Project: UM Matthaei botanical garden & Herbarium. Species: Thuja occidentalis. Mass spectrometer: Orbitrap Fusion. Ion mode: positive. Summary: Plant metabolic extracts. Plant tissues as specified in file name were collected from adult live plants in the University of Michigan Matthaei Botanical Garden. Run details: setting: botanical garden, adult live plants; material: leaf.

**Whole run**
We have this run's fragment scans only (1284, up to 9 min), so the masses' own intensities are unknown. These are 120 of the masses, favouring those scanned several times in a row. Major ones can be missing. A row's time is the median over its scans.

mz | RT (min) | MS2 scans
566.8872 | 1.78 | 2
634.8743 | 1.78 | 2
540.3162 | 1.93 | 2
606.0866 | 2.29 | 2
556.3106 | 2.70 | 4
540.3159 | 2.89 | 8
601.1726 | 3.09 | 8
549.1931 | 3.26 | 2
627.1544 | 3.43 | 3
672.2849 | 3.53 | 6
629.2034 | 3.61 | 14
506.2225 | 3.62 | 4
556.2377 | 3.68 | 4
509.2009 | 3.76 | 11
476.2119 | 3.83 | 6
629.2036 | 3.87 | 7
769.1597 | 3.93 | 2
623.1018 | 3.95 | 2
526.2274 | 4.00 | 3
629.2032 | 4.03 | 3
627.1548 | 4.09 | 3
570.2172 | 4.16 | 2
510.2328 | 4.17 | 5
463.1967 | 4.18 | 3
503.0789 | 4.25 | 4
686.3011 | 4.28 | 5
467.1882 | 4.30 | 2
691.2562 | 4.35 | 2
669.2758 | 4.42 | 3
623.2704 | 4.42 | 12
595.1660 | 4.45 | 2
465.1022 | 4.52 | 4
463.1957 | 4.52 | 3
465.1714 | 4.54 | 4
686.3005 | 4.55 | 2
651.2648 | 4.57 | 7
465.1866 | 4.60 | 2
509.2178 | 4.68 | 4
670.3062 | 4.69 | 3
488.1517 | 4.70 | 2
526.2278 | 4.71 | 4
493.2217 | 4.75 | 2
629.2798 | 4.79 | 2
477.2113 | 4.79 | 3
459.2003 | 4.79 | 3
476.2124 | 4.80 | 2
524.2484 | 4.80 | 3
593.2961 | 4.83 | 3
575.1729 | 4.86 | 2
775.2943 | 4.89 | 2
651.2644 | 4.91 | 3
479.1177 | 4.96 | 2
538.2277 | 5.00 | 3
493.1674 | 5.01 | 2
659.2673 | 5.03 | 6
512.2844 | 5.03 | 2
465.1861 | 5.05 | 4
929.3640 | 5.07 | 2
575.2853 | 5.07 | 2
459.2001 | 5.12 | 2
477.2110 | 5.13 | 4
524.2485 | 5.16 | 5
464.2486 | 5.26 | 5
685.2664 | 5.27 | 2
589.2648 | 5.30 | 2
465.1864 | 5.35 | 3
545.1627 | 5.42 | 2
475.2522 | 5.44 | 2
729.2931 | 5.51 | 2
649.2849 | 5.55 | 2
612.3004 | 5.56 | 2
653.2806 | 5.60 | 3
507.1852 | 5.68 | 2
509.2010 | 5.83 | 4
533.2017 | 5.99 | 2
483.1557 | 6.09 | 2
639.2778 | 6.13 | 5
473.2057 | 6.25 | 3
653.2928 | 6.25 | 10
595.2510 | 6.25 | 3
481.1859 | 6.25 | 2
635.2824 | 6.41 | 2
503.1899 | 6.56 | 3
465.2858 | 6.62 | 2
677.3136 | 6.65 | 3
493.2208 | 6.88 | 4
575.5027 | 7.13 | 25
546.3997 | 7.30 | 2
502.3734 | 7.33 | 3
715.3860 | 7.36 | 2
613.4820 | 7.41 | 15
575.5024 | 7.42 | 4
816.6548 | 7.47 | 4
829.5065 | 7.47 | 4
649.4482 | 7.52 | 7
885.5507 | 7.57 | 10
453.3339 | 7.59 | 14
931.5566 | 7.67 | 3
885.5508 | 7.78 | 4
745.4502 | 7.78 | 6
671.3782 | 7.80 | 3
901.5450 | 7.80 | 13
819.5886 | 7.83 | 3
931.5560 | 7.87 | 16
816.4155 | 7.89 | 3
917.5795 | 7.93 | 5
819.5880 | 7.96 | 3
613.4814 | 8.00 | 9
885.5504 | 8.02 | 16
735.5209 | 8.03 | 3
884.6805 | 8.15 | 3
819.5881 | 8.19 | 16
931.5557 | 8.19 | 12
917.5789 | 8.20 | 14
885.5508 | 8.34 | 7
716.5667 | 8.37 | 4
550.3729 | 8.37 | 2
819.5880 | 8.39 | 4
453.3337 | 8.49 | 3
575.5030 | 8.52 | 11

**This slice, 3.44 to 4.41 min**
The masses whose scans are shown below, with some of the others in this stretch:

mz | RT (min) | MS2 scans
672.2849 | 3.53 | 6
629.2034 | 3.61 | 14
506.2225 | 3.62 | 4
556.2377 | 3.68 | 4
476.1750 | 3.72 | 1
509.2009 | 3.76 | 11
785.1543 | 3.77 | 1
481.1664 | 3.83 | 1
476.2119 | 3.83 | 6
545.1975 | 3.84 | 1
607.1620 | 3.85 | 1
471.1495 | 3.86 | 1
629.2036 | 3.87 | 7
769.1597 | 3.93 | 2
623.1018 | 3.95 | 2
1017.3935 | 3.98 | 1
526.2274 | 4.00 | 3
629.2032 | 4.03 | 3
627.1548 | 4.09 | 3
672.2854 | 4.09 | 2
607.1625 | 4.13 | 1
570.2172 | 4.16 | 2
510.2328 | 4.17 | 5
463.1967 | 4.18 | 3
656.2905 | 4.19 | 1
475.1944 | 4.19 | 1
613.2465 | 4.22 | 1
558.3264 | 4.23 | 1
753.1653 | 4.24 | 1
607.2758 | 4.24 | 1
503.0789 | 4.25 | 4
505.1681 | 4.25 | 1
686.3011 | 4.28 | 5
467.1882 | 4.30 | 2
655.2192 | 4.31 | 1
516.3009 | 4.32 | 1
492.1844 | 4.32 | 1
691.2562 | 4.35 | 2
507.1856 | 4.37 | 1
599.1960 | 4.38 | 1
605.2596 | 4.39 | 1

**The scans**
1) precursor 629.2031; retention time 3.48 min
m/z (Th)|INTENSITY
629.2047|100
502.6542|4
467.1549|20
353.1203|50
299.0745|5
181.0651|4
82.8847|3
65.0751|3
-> Best ion formula, uncertain: C26H38NaO16+.
Fragment ions:
  629.2047: C26H38NaO16+ (precursor)
  353.1203: C15H22NaO8+
  299.0745: C11H16NaO8+
  181.0651: C13H9O+

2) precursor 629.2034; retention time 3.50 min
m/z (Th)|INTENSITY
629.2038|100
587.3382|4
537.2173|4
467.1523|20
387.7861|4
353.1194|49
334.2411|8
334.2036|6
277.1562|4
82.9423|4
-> Best ion formula, uncertain: C26H38NaO16+. A better scan would help confirm this.
Fragment ions:
  629.2038: C26H38NaO16+ (precursor)
  467.1523: C20H28NaO11+ loss of C6H10O5
  353.1194: C15H22NaO8+
  277.1562: C18H22NaO+

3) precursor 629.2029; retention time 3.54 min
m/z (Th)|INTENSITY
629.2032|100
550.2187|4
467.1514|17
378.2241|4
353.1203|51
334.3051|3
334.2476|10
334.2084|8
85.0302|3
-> Best ion formula, uncertain: C26H38NaO16+. A better scan would help confirm this.
Fragment ions:
  629.2032: C26H38NaO16+ (precursor)
  467.1514: C20H28NaO11+ loss of C6H10O5
  353.1203: C15H22NaO8+

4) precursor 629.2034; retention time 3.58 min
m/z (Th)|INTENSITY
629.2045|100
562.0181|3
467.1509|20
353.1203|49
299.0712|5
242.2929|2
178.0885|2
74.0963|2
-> Likely formula C26H38O16 ([M+Na]+, ion C26H38NaO16+).
Fragment ions:
  629.2045: C26H38NaO16+ (precursor)
  467.1509: C20H28NaO11+ loss of C6H10O5
  353.1203: C15H22NaO8+
  299.0712: C20H11O3+

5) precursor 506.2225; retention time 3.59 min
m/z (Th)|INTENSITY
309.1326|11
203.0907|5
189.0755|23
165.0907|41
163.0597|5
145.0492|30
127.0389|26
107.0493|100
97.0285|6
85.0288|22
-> Likely formula C22H32O12 ([M+NH4]+, ion C22H36NO12+).
Fragment ions:
  309.1326: C16H21O6+ loss of C6H15NO6
  203.0907: C9H15O5+
  189.0755: C8H13O5+
  165.0907: C10H13O2+
  163.0597: C6H11O5+
  145.0492: C6H9O4+
  127.0389: C6H7O3+
  107.0493: C7H7O+
  97.0285: C5H5O2+
  85.0288: C4H5O2+

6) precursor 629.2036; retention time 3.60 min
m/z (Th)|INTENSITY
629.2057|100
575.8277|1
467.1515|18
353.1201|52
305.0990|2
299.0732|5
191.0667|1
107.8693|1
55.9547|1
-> Likely formula C26H38O16 ([M+Na]+, ion C26H38NaO16+).
Fragment ions:
  629.2057: C26H38NaO16+ (precursor)
  467.1515: C20H28NaO11+ loss of C6H10O5
  353.1201: C15H22NaO8+
  305.0990: C14H18NaO6+
  299.0732: C11H16NaO8+

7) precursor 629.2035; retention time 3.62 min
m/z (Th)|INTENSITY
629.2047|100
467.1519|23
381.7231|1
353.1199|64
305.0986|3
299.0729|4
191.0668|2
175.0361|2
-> Likely formula C26H38O16 ([M+Na]+, ion C26H38NaO16+).
Fragment ions:
  629.2047: C26H38NaO16+ (precursor)
  467.1519: C20H28NaO11+ loss of C6H10O5
  353.1199: C15H22NaO8+
  305.0986: C14H18NaO6+
  299.0729: C11H16NaO8+

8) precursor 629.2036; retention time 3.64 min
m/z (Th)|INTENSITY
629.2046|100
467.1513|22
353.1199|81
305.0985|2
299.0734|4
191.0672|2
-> Likely formula C26H38O16 ([M+Na]+, ion C26H38NaO16+).
Fragment ions:
  629.2046: C26H38NaO16+ (precursor)
  467.1513: C20H28NaO11+ loss of C6H10O5
  353.1199: C15H22NaO8+
  299.0734: C11H16NaO8+

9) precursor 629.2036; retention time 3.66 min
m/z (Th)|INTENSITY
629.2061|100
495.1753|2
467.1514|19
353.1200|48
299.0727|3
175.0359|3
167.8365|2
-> Likely formula C26H38O16 ([M+Na]+, ion C26H38NaO16+).
Fragment ions:
  629.2061: C26H38NaO16+ (precursor)
  467.1514: C20H28NaO11+ loss of C6H10O5
  353.1200: C15H22NaO8+
  299.0727: C11H16NaO8+
  175.0359: C8H8NaO3+

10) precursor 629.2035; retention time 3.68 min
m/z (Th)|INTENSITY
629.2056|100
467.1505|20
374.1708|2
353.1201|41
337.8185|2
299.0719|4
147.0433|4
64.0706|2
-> Best ion formula, uncertain: C26H38NaO16+.
Fragment ions:
  629.2056: C26H38NaO16+ (precursor)
  467.1505: C20H28NaO11+ loss of C6H10O5
  353.1201: C15H22NaO8+
  299.0719: C20H11O3+
  147.0433: C9H7O2+

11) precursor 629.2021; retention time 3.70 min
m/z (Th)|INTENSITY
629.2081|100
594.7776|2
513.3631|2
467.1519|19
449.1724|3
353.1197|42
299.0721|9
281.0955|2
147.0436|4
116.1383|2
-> Best ion formula, uncertain: C26H38NaO16+.
Fragment ions:
  629.2081: C26H38NaO16+ (precursor)
  467.1519: C20H28NaO11+ loss of C6H10O5
  353.1197: C15H22NaO8+
  299.0721: C20H11O3+
  281.0955: C21H13O+
  147.0436: C9H7O2+

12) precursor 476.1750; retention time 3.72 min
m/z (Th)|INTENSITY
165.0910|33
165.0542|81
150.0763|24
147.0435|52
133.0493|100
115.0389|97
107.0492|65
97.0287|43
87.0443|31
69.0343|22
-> Composition C20H30NO12+; not identified further.
Fragment ions:
  165.0910: C10H13O2+
  165.0542: C9H9O3+
  150.0763: C5H12NO4+
  147.0435: C9H7O2+
  133.0493: C5H9O4+
  115.0389: C5H7O3+
  107.0492: C7H7O+
  97.0287: C5H5O2+
  87.0443: C4H7O2+
  69.0343: C4H5O+

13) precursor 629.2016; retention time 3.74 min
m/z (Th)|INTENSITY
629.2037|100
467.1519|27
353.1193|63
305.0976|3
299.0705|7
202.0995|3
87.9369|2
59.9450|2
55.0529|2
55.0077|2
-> Likely formula C26H38O16 ([M+Na]+, ion C26H38NaO16+).
Fragment ions:
  629.2037: C26H38NaO16+ (precursor)
  467.1519: C20H28NaO11+ loss of C6H10O5
  353.1193: C15H22NaO8+
  305.0976: C23H13O+
  299.0705: C20H11O3+

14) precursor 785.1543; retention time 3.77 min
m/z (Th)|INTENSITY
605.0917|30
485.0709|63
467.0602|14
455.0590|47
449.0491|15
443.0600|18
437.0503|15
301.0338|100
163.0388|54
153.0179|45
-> Likely formula C36H32O20 ([M+H]+, ion C36H33O20+).
Fragment ions:
  605.0917: C30H21O14+ loss of C6H12O6
  485.0709: C23H17O12+
  467.0602: C23H15O11+
  455.0590: C22H15O11+
  449.0491: C23H13O10+
  443.0600: C21H15O11+
  437.0503: C22H13O10+
  301.0338: C15H9O7+
  163.0388: C9H7O3+
  153.0179: C7H5O4+
Structure candidates for C36H32O20 [M+H]+, most likely first:
  Desgalloyl theaflavonin, O=c1c(OC2OC(CO)C(O)C(O)C2O)c(-c2cc(O)c(O)c(O)c2-c2c(C3Oc4cc(O)cc(O)c4CC3O)cc(O)c(O)c2O)oc2cc(O)cc(O)c12 (34%)
  not listed (66%)

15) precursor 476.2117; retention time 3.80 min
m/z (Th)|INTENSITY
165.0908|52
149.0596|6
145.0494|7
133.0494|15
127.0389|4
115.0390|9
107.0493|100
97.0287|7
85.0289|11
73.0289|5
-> Likely formula C21H30O11 ([M+NH4]+, ion C21H34NO11+).
Fragment ions:
  165.0908: C10H13O2+
  149.0596: C9H9O2+
  145.0494: C6H9O4+
  133.0494: C5H9O4+
  127.0389: C6H7O3+
  115.0390: C5H7O3+
  107.0493: C7H7O+
  97.0287: C5H5O2+
  85.0289: C4H5O2+
  73.0289: C3H5O2+

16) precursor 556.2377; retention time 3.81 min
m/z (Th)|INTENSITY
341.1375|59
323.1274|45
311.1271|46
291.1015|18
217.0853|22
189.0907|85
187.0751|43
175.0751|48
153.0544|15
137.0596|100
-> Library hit: COc1cc(C(O)C2COC(c3ccc(OC4OC(CO)C(O)C(O)C4O)c(OC)c3)C2CO)ccc1O; C26H34O12; [M+NH4]+. Regioisomers cannot be ruled out by MS2. (Lignan glycosides).
Fragment ions:
  291.1015: C19H15O3+
  217.0853: C13H13O3+
  189.0907: C12H13O2+
  187.0751: C12H11O2+
  175.0751: C11H11O2+
  153.0544: C8H9O3+
  137.0596: C8H9O2+

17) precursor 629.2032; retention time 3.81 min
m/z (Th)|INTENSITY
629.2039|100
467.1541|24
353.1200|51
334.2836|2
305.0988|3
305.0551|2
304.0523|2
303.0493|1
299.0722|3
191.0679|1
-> Best ion formula, uncertain: C26H38NaO16+.
Fragment ions:
  629.2039: C26H38NaO16+ (precursor)
  467.1541: C20H28NaO11+ loss of C6H10O5
  353.1200: C15H22NaO8+
  305.0988: C14H18NaO6+

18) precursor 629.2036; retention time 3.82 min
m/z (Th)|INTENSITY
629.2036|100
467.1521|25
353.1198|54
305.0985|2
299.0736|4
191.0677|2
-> Likely formula C26H38O16 ([M+Na]+, ion C26H38NaO16+).
Fragment ions:
  629.2036: C26H38NaO16+ (precursor)
  467.1521: C20H28NaO11+ loss of C6H10O5
  353.1198: C15H22NaO8+
  299.0736: C11H16NaO8+

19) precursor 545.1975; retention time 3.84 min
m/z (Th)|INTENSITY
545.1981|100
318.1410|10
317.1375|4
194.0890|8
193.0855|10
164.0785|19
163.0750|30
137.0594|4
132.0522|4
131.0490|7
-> Ranked ion formulas (unconfirmed): C23H33N2O13+ 0.34.

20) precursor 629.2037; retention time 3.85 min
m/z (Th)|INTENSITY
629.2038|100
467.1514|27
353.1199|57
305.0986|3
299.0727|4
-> Likely formula C26H38O16 ([M+Na]+, ion C26H38NaO16+).
Fragment ions:
  629.2038: C26H38NaO16+ (precursor)
  467.1514: C20H28NaO11+ loss of C6H10O5
  353.1199: C15H22NaO8+
  305.0986: C14H18NaO6+
  299.0727: C11H16NaO8+

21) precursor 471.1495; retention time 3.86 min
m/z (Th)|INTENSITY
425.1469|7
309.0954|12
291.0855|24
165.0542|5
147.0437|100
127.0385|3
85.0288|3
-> [M+H-H2O]+ of C21H28O13; probably O=C(C=Cc1ccc(O)cc1)OCC1OC(O)C(OC2OC(CO)C(O)C(O)C2O)C(O)C1O or a near isomer. Likely class: Cinnamic acids and derivatives.
Fragment ions:
  291.0855: C15H15O6+ loss of C6H12O6
  165.0542: C9H9O3+
  147.0437: C9H7O2+

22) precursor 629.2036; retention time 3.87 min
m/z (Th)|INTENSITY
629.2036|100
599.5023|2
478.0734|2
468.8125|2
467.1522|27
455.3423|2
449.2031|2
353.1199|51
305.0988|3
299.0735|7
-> Best ion formula, uncertain: C26H38NaO16+.
Fragment ions:
  629.2036: C26H38NaO16+ (precursor)
  467.1522: C20H28NaO11+ loss of C6H10O5
  353.1199: C15H22NaO8+
  305.0988: C14H18NaO6+
  299.0735: C11H16NaO8+

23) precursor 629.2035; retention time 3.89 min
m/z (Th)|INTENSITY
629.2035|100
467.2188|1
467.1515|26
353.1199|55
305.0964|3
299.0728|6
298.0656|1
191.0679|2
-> Likely formula C26H38O16 ([M+Na]+, ion C26H38NaO16+).
Fragment ions:
  629.2035: C26H38NaO16+ (precursor)
  467.1515: C20H28NaO11+ loss of C6H10O5
  353.1199: C15H22NaO8+
  305.0964: C23H13O+
  299.0728: C11H16NaO8+

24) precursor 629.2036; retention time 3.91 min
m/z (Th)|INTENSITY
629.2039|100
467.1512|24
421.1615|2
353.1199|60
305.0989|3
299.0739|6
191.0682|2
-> Likely formula C26H38O16 ([M+Na]+, ion C26H38NaO16+).
Fragment ions:
  629.2039: C26H38NaO16+ (precursor)
  467.1512: C20H28NaO11+ loss of C6H10O5
  353.1199: C15H22NaO8+
  305.0989: C14H18NaO6+
  299.0739: C11H16NaO8+

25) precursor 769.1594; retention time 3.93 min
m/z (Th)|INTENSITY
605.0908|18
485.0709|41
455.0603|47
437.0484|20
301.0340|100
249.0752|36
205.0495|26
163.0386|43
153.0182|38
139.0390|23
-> Likely formula C34H34O19 ([M+Na]+, ion C34H34NaO19+). Another ion of the same compound would help confirm this.
Fragment ions:
  605.0908: C28H22NaO14+ loss of C6H12O5
  437.0484: C20H14NaO10+
  301.0340: C15H9O7+
  249.0752: C13H13O5+
  205.0495: C11H9O4+
  163.0386: C9H7O3+
  153.0182: C7H5O4+
  139.0390: C7H7O3+

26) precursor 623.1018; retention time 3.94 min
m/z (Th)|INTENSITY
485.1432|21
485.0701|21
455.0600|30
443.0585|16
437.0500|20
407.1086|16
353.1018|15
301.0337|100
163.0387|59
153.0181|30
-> Likely formula C30H22O15 ([M+H]+, ion C30H23O15+).
Fragment ions:
  485.0701: C23H17O12+ loss of C7H6O3
  455.0600: C22H15O11+ loss of C8H8O4
  437.0500: C22H13O10+ loss of C8H10O5
  353.1018: C20H17O6+
  301.0337: C15H9O7+
  163.0387: C9H7O3+
  153.0181: C7H5O4+

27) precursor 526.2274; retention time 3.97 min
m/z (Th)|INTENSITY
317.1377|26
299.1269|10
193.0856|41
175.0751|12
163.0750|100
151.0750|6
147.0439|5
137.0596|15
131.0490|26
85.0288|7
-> Likely formula C25H32O11 ([M+NH4]+, ion C25H36NO11+).
Fragment ions:
  317.1377: C18H21O5+
  299.1269: C18H19O4+
  193.0856: C11H13O3+
  175.0751: C11H11O2+
  163.0750: C10H11O2+
  151.0750: C9H11O2+
  147.0439: C9H7O2+
  137.0596: C8H9O2+
  131.0490: C9H7O+
  85.0288: C4H5O2+
Structure candidates for C25H32O11 [M+NH4]+, most likely first:
  4,7'-Epoxy-3'-methoxy-4',5,9,9'-lignanetetrol 9'-glucoside, COc1cc(C2Oc3c(O)cc(CCCO)cc3C2COC2OC(CO)C(O)C(O)C2O)ccc1O (6%)
  COc1cc(C2Oc3cc(CCCO)ccc3OC2COC2OC(CO)C(O)C(O)C2O)ccc1O (in silico) (4%)
  not listed (90%)

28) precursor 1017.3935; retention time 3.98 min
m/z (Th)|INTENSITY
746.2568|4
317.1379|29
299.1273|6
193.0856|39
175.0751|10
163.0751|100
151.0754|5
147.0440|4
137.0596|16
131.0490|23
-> Appears at about the same time as scan 27, and the two masses fit one molecule, C25H32O11, as [M+NH4]+ there and [2M+H]+ here. The ion is then C50H65O22+.
Fragment ions:
  317.1379: C18H21O5+
  299.1273: C18H19O4+
  193.0856: C11H13O3+
  175.0751: C11H11O2+
  163.0751: C10H11O2+
  151.0754: C9H11O2+
  147.0440: C9H7O2+
  137.0596: C8H9O2+
  131.0490: C9H7O+

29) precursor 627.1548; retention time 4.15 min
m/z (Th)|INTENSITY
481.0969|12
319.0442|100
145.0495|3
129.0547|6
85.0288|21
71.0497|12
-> Likely formula C27H30O17 ([M+H]+, ion C27H31O17+).
Fragment ions:
  481.0969: C21H21O13+ loss of C6H10O4
  319.0442: C15H11O8+
  129.0547: C6H9O3+
  85.0288: C4H5O2+
  71.0497: C4H7O+

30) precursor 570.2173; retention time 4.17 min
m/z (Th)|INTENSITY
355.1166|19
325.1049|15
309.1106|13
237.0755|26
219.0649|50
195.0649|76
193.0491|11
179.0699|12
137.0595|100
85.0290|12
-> Likely formula C26H32O13 ([M+NH4]+, ion C26H36NO13+). Likely class: Lignan glycosides.
Fragment ions:
  237.0755: C12H13O5+
  219.0649: C12H11O4+
  195.0649: C10H11O4+
  193.0491: C10H9O4+
  179.0699: C10H11O3+
  137.0595: C8H9O2+
  85.0290: C4H5O2+

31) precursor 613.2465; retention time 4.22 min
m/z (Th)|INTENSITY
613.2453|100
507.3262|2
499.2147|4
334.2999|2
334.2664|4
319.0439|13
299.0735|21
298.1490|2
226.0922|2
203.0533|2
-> Best ion formula, uncertain: C27H42NaO14+.
Fragment ions:
  613.2453: C27H42NaO14+ (precursor)
  499.2147: C22H36NaO11+ loss of C5H6O3
  299.0735: C11H16NaO8+
  203.0533: C6H12NaO6+

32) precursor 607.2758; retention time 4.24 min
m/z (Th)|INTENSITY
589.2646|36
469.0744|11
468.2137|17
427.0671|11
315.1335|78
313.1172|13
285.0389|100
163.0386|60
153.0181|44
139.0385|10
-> Composition C31H43O12+; not identified further. Likely class: Steroids and steroid derivatives. A better scan would help confirm this.
Fragment ions:
  589.2646: C31H41O11+ loss of H2O
  468.2137: C27H32O7+•
  285.0389: C15H9O6+
  163.0386: C9H7O3+
  153.0181: C7H5O4+
  139.0385: C7H7O3+

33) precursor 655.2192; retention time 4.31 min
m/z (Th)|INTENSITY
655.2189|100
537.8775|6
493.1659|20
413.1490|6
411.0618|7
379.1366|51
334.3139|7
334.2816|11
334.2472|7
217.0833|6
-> Neutral losses: C6H10O5 to 493.1659.

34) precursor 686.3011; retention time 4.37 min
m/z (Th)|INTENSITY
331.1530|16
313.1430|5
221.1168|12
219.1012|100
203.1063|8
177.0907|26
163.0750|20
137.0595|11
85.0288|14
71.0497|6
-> Likely formula C32H44O15 ([M+NH4]+, ion C32H48NO15+).
Fragment ions:
  331.1530: C19H23O5+
  313.1430: C19H21O4+
  221.1168: C13H17O3+
  219.1012: C13H15O3+
  203.1063: C13H15O2+
  177.0907: C11H13O2+
  163.0750: C10H11O2+
  137.0595: C8H9O2+
  85.0288: C4H5O2+
  71.0497: C4H7O+
Structure candidates for C32H44O15 [M+NH4]+, most likely first:
  COc1cc(C2c3cc(O)c(OC)cc3CC(CO)C2COC2OC(COC3OC(C)C(O)C(O)C3O)C(O)C(O)C2O)ccc1O (16%)
  COc1cc(C2Oc3c(OC)cc(CCCO)cc3C2COC2OC(COC3OC(C)C(O)C(O)C3O)C(O)C(O)C2O)ccc1O (6%)
  COc1cc(C2c3cc(O)c(OC)cc3CC(COC3OC(COC4OC(C)C(O)C(O)C4O)C(O)C(O)C3O)C2CO)ccc1O (4%)
  not listed (74%)

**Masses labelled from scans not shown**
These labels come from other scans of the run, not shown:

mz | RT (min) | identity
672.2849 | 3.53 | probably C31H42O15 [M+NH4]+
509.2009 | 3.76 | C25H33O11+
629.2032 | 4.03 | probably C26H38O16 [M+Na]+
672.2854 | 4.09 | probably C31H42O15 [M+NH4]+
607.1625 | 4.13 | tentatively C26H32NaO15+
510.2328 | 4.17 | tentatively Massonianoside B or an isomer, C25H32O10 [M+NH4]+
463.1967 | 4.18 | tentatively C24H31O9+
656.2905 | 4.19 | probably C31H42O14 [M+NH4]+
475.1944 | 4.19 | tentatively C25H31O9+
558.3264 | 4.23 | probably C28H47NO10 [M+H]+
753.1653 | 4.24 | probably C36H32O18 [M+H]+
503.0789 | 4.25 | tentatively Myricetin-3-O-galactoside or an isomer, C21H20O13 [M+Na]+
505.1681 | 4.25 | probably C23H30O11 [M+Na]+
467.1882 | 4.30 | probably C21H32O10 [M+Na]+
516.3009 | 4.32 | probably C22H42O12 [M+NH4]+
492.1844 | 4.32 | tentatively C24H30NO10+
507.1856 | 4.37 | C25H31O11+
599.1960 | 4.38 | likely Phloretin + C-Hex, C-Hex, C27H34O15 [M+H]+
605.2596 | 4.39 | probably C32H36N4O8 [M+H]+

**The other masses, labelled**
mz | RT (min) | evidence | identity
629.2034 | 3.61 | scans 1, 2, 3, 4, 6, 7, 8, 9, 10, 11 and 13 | probably C26H38O16 [M+Na]+
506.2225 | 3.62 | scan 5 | probably C22H32O12 [M+NH4]+
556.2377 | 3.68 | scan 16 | putatively COc1cc(C(O)C2COC(c3ccc(OC4OC(CO)C(O)C(O)C4O)c(OC)c3)C2CO)ccc1O or an isomer, C26H34O12 [M+NH4]+
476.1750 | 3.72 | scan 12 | C20H30NO12+
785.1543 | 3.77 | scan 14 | probably C36H32O20 [M+H]+
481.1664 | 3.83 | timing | probably [M+Na]+ of the molecule that gives 476.2119 (C21H30O11)
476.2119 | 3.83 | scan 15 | probably C21H30O11 [M+NH4]+
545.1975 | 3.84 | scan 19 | unknown
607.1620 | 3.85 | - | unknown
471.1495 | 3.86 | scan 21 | likely O=C(C=Cc1ccc(O)cc1)OCC1OC(O)C(OC2OC(CO)C(O)C(O)C2O)C(O)C1O or an isomer, C21H28O13 [M+H-H2O]+
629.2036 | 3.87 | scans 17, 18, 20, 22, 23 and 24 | probably C26H38O16 [M+Na]+
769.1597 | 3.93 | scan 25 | probably C34H34O19 [M+Na]+
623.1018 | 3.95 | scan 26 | probably C30H22O15 [M+H]+
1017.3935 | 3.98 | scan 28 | tentatively C50H65O22+
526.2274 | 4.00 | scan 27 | probably C25H32O11 [M+NH4]+
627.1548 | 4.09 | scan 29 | probably C27H30O17 [M+H]+
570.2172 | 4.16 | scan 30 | probably C26H32O13 [M+NH4]+
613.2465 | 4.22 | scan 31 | tentatively C27H42NaO14+
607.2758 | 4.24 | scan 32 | probably C31H43O12+
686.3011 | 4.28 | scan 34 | probably C32H44O15 [M+NH4]+
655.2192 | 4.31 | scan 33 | unknown
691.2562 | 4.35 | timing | probably [M+Na]+ of the molecule that gives 686.3011 (C32H44O15)

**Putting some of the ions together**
- At 3.83 min, 2 masses probably come from one molecule, C21H30O11: 476.2119 [M+NH4]+ and 481.1664 [M+Na]+.
- At 4.28 min, 2 masses probably come from one molecule, C32H44O15: 686.3011 [M+NH4]+ and 691.2562 [M+Na]+.